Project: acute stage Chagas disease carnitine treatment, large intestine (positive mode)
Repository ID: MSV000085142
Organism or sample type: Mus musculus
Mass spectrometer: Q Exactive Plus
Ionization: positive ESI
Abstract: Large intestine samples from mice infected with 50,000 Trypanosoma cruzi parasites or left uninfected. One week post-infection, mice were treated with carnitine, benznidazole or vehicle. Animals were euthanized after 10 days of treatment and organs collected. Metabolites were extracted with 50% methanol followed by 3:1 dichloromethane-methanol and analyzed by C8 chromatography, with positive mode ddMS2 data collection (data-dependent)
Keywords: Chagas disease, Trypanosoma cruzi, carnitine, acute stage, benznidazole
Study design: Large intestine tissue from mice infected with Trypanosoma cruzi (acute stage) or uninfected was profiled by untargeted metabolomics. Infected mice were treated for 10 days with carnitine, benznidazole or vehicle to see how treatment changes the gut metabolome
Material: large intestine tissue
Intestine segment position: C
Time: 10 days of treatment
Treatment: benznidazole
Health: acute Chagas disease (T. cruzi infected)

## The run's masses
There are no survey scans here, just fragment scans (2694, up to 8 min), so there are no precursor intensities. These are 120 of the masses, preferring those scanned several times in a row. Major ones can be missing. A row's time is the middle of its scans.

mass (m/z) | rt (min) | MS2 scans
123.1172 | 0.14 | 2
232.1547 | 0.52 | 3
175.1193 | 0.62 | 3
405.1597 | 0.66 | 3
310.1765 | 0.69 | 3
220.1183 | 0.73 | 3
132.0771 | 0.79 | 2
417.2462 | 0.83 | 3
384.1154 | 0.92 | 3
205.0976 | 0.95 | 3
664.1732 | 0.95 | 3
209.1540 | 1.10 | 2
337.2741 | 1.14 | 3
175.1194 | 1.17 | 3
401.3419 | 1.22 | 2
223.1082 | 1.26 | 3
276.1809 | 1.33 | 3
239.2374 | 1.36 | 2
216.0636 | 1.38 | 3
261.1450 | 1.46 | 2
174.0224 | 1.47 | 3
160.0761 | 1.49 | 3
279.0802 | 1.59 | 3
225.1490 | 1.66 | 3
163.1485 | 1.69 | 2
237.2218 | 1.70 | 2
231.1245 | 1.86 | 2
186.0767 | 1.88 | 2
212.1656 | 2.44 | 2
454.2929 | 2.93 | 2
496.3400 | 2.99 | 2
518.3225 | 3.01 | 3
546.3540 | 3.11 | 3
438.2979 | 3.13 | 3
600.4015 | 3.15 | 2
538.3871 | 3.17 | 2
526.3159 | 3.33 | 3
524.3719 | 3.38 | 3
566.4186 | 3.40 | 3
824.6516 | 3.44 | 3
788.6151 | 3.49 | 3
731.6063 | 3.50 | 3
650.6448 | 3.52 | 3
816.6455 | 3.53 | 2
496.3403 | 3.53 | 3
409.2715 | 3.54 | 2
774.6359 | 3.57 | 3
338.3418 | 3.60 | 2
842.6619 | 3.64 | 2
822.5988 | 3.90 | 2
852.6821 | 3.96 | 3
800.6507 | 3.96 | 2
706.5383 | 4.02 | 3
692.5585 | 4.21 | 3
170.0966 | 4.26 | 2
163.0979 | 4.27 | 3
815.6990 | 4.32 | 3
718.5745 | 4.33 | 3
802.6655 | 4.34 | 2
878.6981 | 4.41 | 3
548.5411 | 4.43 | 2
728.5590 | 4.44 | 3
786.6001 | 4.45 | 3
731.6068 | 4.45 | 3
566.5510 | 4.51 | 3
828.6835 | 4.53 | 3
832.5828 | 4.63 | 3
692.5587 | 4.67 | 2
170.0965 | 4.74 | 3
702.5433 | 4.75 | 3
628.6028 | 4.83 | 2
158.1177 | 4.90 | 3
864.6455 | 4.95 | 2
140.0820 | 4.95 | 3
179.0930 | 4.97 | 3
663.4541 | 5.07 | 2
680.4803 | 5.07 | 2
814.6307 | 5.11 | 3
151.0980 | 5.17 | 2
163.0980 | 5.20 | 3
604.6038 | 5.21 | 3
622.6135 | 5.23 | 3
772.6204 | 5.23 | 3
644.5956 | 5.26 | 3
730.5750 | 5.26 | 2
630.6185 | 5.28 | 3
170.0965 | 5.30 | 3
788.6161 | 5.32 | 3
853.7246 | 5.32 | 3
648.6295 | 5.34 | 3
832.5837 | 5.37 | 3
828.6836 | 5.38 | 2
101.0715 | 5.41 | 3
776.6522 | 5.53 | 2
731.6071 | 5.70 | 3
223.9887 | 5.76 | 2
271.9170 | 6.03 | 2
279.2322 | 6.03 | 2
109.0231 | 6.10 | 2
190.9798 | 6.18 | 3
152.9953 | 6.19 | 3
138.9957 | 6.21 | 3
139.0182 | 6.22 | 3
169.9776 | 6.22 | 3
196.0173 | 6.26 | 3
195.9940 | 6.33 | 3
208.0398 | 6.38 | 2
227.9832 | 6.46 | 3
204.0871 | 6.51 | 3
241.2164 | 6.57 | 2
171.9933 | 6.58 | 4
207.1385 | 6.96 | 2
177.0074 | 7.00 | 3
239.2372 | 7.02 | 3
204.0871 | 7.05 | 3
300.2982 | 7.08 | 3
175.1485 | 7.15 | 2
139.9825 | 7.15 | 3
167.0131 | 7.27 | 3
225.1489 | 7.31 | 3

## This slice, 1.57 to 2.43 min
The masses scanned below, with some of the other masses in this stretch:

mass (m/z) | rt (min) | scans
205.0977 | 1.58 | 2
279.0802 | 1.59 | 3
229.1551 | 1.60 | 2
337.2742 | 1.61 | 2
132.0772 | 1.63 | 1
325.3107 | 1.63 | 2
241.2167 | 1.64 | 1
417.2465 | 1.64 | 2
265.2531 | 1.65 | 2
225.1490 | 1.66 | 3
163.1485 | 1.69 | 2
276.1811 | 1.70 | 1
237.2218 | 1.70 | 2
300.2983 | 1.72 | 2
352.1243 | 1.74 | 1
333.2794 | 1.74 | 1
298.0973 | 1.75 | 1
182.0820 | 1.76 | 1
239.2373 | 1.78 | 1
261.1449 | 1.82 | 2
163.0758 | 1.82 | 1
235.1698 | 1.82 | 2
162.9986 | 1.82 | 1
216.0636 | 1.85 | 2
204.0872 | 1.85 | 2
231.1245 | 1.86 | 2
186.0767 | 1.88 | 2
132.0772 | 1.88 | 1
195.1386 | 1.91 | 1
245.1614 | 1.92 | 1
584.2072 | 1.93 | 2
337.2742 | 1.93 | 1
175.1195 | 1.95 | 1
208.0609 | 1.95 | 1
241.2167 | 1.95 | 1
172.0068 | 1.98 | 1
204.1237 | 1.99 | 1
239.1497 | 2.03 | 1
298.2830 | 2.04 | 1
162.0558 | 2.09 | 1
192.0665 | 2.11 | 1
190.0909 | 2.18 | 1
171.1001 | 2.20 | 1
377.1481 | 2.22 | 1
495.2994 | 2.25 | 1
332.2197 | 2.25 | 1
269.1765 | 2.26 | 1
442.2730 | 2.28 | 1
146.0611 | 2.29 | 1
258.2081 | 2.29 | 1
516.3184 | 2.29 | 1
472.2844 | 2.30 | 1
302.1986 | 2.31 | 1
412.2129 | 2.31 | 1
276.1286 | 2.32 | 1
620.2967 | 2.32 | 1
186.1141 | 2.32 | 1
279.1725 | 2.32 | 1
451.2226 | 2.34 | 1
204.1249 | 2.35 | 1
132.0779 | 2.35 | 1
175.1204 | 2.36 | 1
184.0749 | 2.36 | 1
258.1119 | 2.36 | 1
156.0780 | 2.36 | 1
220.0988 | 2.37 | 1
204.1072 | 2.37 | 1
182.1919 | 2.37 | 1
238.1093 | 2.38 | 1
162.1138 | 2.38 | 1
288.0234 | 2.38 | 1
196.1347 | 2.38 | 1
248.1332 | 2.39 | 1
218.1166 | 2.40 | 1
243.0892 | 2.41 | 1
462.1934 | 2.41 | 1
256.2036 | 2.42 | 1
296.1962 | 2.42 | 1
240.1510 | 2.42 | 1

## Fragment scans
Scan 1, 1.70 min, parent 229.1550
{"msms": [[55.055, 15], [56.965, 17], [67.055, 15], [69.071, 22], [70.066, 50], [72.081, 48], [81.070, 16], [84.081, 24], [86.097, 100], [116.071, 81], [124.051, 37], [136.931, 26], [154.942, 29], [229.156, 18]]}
Likely formula C11H20N2O3 ([M+H]+, ion C11H21N2O3+).
Structure candidates for C11H20N2O3 [M+H]+, most likely first:
- 0.22 Leucylproline, CC(C)CC(N)C(=O)N1CCCC1C(=O)O
- 0.03 CC=C(NC(=O)C(N)CC(C)C)C(=O)OC (in silico)
- 0.75 something else

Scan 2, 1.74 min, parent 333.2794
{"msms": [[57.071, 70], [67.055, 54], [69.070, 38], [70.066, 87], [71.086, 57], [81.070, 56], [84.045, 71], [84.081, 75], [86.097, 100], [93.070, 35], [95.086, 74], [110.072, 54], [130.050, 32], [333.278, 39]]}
By mass alone: 95.086 C7H11+, 86.097 C5H12N+, 84.081 C5H10N+, 84.045 C4H6NO+, 70.066 C4H8N+. Possible markers: 86.097 (leucine or isoleucine immonium), 84.081 (lysine or pipecolate immonium), 84.045 (glutamate or glutamine fragment).

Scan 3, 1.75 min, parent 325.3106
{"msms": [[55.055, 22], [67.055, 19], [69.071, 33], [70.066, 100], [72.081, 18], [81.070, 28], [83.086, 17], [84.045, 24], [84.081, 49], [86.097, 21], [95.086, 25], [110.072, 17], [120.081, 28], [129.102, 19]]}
By mass alone: 120.081 C8H10N+, 84.081 C5H10N+, 81.070 C6H9+, 70.066 C4H8N+, 69.071 C5H9+. Possible markers: 120.081 (phenylalanine immonium), 84.081 (lysine or pipecolate immonium), 70.066 (proline immonium).

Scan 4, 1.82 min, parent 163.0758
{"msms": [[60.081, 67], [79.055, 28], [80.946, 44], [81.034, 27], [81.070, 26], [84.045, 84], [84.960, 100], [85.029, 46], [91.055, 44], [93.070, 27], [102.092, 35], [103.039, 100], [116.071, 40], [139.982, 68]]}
Losses from the precursor: C6H6 to 85.029. Tentative composition C10H11O2+. This spectrum alone may not be enough to confirm it. Some main peaks are unassigned, so the spectrum may be mixed.

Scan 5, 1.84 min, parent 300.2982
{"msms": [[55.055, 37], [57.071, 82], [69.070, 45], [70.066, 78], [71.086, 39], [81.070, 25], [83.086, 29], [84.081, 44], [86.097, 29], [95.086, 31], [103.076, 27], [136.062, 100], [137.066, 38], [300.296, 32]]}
By mass alone: 84.081 C5H10N+, 71.086 C5H11+, 70.066 C4H8N+, 69.070 C5H9+, 57.071 C4H9+. Possible markers: 84.081 (lysine or pipecolate immonium), 70.066 (proline immonium).

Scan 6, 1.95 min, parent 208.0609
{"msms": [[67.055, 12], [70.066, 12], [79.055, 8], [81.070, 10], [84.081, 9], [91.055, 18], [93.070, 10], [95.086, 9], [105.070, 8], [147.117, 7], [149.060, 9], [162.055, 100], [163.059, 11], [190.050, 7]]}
Likely formula C10H9NO4 ([M+H]+, ion C10H10NO4+).
Structure candidates for C10H9NO4 [M+H]+, most likely first:
- 0.23 2-(6-hydroxy-2-oxo-1,3-dihydroindol-3-yl)acetic acid, O=C(O)CC1C(=O)Nc2cc(O)ccc21
- 0.07 2-(5-hydroxy-2-oxo-1,3-dihydroindol-3-yl)acetic acid, O=C(O)CC1C(=O)Nc2ccc(O)cc21 (in silico)
- 0.70 something else

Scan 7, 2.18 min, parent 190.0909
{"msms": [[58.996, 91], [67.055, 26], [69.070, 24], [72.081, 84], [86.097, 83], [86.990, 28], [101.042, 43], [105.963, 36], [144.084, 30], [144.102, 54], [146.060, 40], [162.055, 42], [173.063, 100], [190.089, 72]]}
Likely formula C8H15NO2S ([M+H]+, ion C8H16NO2S+).

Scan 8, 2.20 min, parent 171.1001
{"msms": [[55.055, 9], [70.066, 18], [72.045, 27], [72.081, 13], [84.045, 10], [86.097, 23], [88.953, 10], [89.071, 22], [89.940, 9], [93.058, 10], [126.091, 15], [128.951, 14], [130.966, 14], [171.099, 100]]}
Unknown.

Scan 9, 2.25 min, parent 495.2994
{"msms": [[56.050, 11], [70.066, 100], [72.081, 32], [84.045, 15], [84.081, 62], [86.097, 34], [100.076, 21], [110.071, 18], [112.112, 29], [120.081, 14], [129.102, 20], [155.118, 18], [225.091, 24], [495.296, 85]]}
Likely formula C28H38N4O4 ([M+H]+, ion C28H39N4O4+).
Structure candidates for C28H38N4O4 [M+H]+, most likely first:
- 0.17 O=C1CC2NCCCNCCCCN(CCCN1)C(=O)CCc1ccc(O)c(c1)Oc1ccc2cc1 (in silico)
- 0.83 something else

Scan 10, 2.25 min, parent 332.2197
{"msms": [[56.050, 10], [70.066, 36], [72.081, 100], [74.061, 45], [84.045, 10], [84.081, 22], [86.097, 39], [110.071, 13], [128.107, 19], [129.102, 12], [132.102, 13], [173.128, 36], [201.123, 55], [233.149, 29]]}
Likely formula C15H29N3O5 ([M+H]+, ion C15H30N3O5+).
Structure candidates for C15H29N3O5 [M+H]+, most likely first:
- 0.13 Val-Thr-Leu, CC(C)CC(NC(=O)C(NC(=O)C(N)C(C)C)C(C)O)C(=O)O
- 0.05 Val-Thr-Ile, CCC(C)C(NC(=O)C(NC(=O)C(N)C(C)C)C(C)O)C(=O)O
- 0.82 something else

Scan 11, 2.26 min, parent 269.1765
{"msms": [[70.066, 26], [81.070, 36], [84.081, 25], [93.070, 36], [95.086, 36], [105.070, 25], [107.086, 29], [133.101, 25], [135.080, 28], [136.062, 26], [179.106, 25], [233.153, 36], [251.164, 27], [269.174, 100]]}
By mass alone: 107.086 C8H11+, 95.086 C7H11+, 93.070 C7H9+, 81.070 C6H9+, 70.066 C4H8N+. Possible markers: 70.066 (proline immonium). Tentative formulas, best first: C16H21N4+ 0.18.

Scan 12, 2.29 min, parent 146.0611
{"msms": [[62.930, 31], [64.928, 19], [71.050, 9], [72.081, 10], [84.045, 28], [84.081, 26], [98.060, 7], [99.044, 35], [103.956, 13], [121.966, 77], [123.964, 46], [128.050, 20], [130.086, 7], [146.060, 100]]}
By mass alone: 128.050 C9H6N+, 84.081 C5H10N+, 72.081 C4H10N+. Possible markers: 84.081 (lysine or pipecolate immonium).

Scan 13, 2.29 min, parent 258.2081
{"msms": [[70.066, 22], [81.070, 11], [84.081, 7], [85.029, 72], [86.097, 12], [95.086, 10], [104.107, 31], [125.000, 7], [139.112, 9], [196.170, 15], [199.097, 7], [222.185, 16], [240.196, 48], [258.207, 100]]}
Tentative composition C14H28NO3+.

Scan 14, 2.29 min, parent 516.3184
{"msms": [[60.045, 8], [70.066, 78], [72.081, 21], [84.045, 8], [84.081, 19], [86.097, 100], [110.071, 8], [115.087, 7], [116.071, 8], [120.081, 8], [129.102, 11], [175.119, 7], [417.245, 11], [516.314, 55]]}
By mass alone: 86.097 C5H12N+, 84.081 C5H10N+, 84.045 C4H6NO+, 72.081 C4H10N+, 70.066 C4H8N+. Possible markers: 86.097 (leucine or isoleucine immonium), 84.081 (lysine or pipecolate immonium), 70.066 (proline immonium). Tentative formulas, best first: C27H42N5O5+ 0.08.

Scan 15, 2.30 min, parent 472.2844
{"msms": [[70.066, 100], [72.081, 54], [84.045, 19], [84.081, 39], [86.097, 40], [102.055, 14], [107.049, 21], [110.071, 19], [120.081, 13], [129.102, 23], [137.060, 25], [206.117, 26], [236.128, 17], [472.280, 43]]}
By mass alone: 107.049 C7H7O+, 86.097 C5H12N+, 84.081 C5H10N+, 72.081 C4H10N+, 70.066 C4H8N+. Possible markers: 86.097 (leucine or isoleucine immonium), 84.081 (lysine or pipecolate immonium), 70.066 (proline immonium). Tentative formulas, best first: C23H42N3O5S+ 0.82. Top candidate: [M+H]+ of C23H41N3O5S.

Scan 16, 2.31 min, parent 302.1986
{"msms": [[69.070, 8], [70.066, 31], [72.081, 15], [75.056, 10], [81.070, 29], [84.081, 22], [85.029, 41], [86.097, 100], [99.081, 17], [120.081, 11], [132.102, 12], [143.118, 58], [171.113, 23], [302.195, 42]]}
By mass alone: 86.097 C5H12N+, 85.029 C4H5O2+, 84.081 C5H10N+, 81.070 C6H9+, 70.066 C4H8N+. Possible markers: 86.097 (leucine or isoleucine immonium), 84.081 (lysine or pipecolate immonium), 70.066 (proline immonium). Tentative formulas, best first: C14H29N3O2P+ 0.13.

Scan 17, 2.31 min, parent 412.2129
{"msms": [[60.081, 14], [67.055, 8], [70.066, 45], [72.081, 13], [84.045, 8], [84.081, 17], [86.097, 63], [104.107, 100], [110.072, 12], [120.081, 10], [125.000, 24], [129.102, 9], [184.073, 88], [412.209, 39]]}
By mass alone: 104.107 C5H14NO+, 86.097 C5H12N+, 84.081 C5H10N+, 70.066 C4H8N+, 60.081 C3H10N+. Possible markers: 104.107 (choline), 84.081 (lysine or pipecolate immonium), 70.066 (proline immonium).

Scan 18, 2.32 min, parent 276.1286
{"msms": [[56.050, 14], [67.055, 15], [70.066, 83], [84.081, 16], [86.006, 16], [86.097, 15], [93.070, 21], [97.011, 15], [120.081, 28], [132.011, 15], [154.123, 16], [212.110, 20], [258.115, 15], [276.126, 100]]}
By mass alone: 93.070 C7H9+, 86.097 C5H12N+, 84.081 C5H10N+, 70.066 C4H8N+, 67.055 C5H7+. Possible markers: 86.097 (leucine or isoleucine immonium), 84.081 (lysine or pipecolate immonium), 70.066 (proline immonium).

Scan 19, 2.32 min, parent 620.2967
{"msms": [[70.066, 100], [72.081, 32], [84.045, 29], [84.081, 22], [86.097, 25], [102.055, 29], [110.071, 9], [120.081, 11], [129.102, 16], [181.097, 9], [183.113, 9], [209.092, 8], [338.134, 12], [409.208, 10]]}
By mass alone: 102.055 C4H8NO2+, 86.097 C5H12N+, 84.045 C4H6NO+, 72.081 C4H10N+, 70.066 C4H8N+. Possible markers: 86.097 (leucine or isoleucine immonium), 84.045 (glutamate or glutamine fragment), 70.066 (proline immonium).

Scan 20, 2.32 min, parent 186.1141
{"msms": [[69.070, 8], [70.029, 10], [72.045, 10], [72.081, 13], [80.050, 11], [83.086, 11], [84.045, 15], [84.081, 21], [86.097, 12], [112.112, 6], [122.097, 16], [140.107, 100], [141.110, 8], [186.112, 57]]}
By mass alone: 122.097 C8H12N+, 86.097 C5H12N+, 84.081 C5H10N+, 84.045 C4H6NO+, 72.081 C4H10N+. Possible markers: 84.081 (lysine or pipecolate immonium).

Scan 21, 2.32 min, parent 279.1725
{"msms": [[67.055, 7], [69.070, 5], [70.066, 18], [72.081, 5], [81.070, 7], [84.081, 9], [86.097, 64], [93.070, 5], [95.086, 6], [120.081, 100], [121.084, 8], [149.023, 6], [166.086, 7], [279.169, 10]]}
By mass alone: 86.097 C5H12N+, 84.081 C5H10N+, 81.070 C6H9+, 70.066 C4H8N+, 67.055 C5H7+. Possible markers: 86.097 (leucine or isoleucine immonium), 70.066 (proline immonium).

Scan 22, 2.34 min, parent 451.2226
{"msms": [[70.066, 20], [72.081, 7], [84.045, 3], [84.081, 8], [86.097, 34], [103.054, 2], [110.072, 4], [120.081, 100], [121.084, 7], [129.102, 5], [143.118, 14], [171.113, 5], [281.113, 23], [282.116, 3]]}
Tentative composition C18H35N4O7S+. This ion alone may not settle the call.

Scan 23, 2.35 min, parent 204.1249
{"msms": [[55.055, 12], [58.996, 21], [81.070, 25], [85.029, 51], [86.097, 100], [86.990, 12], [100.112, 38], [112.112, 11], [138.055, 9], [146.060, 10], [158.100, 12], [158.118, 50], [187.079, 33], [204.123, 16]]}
By mass alone: 100.112 C6H14N+, 86.097 C5H12N+, 85.029 C4H5O2+, 81.070 C6H9+, 55.055 C4H7+. Possible markers: 86.097 (leucine or isoleucine immonium).

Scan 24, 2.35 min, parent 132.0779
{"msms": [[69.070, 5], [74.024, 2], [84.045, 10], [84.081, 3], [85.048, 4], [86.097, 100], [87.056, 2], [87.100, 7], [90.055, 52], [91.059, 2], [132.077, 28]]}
By mass alone: 90.055 C3H8NO2+, 84.045 C4H6NO+, 69.070 C5H9+.

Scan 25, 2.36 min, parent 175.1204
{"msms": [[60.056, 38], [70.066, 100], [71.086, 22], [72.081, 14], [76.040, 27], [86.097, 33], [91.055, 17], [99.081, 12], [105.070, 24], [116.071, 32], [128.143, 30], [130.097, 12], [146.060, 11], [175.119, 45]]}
By mass alone: 116.071 C5H10NO2+, 86.097 C5H12N+, 76.040 C2H6NO2+, 71.086 C5H11+, 70.066 C4H8N+. Possible markers: 86.097 (leucine or isoleucine immonium), 70.066 (proline immonium).

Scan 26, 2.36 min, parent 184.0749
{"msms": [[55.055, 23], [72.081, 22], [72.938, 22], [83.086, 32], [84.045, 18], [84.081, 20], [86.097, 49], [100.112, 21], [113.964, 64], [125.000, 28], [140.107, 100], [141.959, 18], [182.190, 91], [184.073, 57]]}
Losses from the precursor: H3PO4 to 86.097. By mass alone: 100.112 C6H14N+, 86.097 C5H12N+, 84.045 C4H6NO+, 72.081 C4H10N+, 55.055 C4H7+. Possible markers: 84.045 (glutamate or glutamine fragment).

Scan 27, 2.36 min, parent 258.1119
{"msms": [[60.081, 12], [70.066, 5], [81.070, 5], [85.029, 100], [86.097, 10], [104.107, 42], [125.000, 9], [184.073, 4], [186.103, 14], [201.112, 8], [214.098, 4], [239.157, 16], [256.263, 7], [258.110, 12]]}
By mass alone: 104.107 C5H14NO+, 86.097 C5H12N+, 85.029 C4H5O2+, 81.070 C6H9+, 60.081 C3H10N+. Possible markers: 104.107 (choline), 85.029 (the acylcarnitine marker). Tentative formulas, best first: C15H16NO3+ 0.21.

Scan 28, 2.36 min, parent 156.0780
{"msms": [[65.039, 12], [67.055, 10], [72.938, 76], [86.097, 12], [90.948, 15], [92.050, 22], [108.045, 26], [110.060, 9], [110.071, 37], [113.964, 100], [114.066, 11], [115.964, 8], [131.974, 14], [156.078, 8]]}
Losses from the precursor: CH2O2 to 110.071. By mass alone: 114.066 C4H8N3O+, 110.071 C5H8N3+, 108.045 C6H6NO+, 92.050 C6H6N+, 65.039 C5H5+. Possible markers: 110.071 (histidine immonium).

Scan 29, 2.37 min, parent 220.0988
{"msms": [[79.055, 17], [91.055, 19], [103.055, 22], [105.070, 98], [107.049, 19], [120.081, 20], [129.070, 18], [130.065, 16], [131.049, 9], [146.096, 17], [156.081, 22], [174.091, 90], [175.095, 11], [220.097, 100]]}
By mass alone: 156.081 C11H10N+, 120.081 C8H10N+, 105.070 C8H9+, 103.055 C8H7+, 91.055 C7H7+. Possible markers: 120.081 (phenylalanine immonium), 91.055 (benzyl or tropylium).

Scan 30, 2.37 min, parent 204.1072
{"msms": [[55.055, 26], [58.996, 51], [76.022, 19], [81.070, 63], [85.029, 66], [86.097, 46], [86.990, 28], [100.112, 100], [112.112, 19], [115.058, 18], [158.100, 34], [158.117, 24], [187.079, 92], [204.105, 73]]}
Tentative composition C9H18NO2S+.

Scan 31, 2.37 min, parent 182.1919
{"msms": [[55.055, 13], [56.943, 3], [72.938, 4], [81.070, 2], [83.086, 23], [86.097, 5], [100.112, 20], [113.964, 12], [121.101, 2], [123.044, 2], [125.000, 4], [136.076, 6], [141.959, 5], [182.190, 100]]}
Tentative composition C12H24N+.

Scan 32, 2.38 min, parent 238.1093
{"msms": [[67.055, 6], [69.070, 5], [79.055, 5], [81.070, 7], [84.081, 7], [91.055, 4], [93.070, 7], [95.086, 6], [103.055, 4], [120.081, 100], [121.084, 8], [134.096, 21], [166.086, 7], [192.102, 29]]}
By mass alone: 134.096 C9H12N+, 120.081 C8H10N+, 93.070 C7H9+, 84.081 C5H10N+, 81.070 C6H9+. Possible markers: 120.081 (phenylalanine immonium).

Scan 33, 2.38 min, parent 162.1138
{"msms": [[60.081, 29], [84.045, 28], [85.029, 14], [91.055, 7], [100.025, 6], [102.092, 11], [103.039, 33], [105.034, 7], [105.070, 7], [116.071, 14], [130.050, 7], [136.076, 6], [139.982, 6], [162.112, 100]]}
Losses from the precursor: C3H9N to 103.039, C2H4O2 to 102.092. By mass alone: 116.071 C5H10NO2+, 103.039 C4H7O3+, 102.092 C5H12NO+, 91.055 C7H7+, 60.081 C3H10N+. Possible markers: 91.055 (benzyl or tropylium).

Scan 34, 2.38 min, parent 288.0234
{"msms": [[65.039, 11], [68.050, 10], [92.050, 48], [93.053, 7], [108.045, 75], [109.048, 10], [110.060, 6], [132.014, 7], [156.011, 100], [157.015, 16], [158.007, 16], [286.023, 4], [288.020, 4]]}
By mass alone: 108.045 C6H6NO+, 68.050 C4H6N+, 65.039 C5H5+.

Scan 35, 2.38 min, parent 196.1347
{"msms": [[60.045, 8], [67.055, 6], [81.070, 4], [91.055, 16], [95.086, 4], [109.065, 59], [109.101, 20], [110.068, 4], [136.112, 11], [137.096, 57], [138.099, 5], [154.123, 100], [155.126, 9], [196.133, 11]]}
By mass alone: 136.112 C9H14N+, 109.101 C8H13+, 109.065 C7H9O+, 91.055 C7H7+, 60.045 C2H6NO+. Possible markers: 91.055 (benzyl or tropylium).

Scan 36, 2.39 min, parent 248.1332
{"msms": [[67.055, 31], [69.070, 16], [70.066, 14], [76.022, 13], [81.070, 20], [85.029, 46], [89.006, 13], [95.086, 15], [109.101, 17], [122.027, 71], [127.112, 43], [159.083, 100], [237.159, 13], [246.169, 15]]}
Likely formula C11H21NO3S ([M+H]+, ion C11H22NO3S+). Likely class: Carboxylic acids and derivatives.
Structure candidates for C11H21NO3S [M+H]+, most likely first:
- 0.16 CCCCCC(=O)CCSCC(N)C(=O)O (in silico)
- 0.84 something else

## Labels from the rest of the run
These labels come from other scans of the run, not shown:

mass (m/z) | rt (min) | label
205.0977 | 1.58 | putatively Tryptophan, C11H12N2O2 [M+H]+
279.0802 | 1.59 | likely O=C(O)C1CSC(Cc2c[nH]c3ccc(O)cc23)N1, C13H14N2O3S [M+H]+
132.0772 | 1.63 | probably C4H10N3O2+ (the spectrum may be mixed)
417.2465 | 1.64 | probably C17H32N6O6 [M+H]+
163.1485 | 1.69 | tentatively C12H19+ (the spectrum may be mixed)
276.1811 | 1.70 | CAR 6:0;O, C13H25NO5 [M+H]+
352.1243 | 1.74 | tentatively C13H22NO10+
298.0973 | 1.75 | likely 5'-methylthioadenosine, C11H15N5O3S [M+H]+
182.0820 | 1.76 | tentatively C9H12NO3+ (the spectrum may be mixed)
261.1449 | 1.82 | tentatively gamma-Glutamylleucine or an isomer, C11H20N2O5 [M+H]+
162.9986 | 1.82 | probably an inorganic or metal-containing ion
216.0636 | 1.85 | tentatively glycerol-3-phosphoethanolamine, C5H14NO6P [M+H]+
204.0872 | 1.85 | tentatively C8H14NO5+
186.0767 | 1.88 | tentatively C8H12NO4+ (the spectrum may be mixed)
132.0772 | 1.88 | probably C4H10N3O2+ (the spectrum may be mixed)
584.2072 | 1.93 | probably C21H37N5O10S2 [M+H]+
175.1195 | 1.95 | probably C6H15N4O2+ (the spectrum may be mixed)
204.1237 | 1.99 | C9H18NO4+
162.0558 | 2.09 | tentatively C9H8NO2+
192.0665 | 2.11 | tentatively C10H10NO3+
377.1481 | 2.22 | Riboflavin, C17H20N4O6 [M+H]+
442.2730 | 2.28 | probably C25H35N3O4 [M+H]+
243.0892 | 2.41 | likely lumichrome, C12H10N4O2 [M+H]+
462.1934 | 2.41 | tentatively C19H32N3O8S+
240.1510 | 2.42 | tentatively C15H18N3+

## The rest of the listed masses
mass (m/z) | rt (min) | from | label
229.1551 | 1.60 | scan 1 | probably C11H20N2O3 [M+H]+
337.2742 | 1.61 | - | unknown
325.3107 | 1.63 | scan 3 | unknown
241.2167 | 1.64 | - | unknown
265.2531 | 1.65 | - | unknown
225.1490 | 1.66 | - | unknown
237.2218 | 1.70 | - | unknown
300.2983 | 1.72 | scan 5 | unknown
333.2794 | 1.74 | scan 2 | unknown
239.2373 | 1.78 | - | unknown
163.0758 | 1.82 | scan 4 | tentatively C10H11O2+ (the spectrum may be mixed)
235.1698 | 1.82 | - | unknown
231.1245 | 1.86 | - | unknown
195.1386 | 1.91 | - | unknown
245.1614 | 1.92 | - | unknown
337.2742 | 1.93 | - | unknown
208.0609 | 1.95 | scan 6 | probably C10H9NO4 [M+H]+
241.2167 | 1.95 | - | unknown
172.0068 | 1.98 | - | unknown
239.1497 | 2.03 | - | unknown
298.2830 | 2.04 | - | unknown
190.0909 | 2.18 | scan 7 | probably C8H15NO2S [M+H]+
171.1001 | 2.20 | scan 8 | unknown
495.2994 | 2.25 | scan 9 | probably C28H38N4O4 [M+H]+
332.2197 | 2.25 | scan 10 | probably C15H29N3O5 [M+H]+
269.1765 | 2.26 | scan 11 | unknown
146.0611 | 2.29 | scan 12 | unknown
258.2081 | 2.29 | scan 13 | tentatively C14H28NO3+
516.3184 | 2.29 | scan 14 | unknown
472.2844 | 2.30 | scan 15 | unknown
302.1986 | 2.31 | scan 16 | unknown
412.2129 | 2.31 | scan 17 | unknown
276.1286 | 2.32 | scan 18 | unknown
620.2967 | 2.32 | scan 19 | unknown
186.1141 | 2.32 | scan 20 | unknown
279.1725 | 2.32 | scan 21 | unknown
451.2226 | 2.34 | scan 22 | tentatively C18H35N4O7S+
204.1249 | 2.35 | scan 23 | unknown
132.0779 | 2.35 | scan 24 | unknown
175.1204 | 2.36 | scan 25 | unknown
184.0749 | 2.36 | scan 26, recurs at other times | unknown (perhaps background, or a peak's tail)
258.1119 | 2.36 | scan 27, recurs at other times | unknown (perhaps background, or a peak's tail)
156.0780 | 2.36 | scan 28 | unknown
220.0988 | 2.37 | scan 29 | unknown
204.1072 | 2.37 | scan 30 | tentatively C9H18NO2S+
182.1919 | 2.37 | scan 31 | tentatively C12H24N+
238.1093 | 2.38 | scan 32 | unknown
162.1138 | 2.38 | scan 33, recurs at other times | unknown (perhaps background, or a peak's tail)
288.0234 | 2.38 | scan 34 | unknown
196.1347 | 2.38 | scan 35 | unknown
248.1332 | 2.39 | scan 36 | probably C11H21NO3S [M+H]+
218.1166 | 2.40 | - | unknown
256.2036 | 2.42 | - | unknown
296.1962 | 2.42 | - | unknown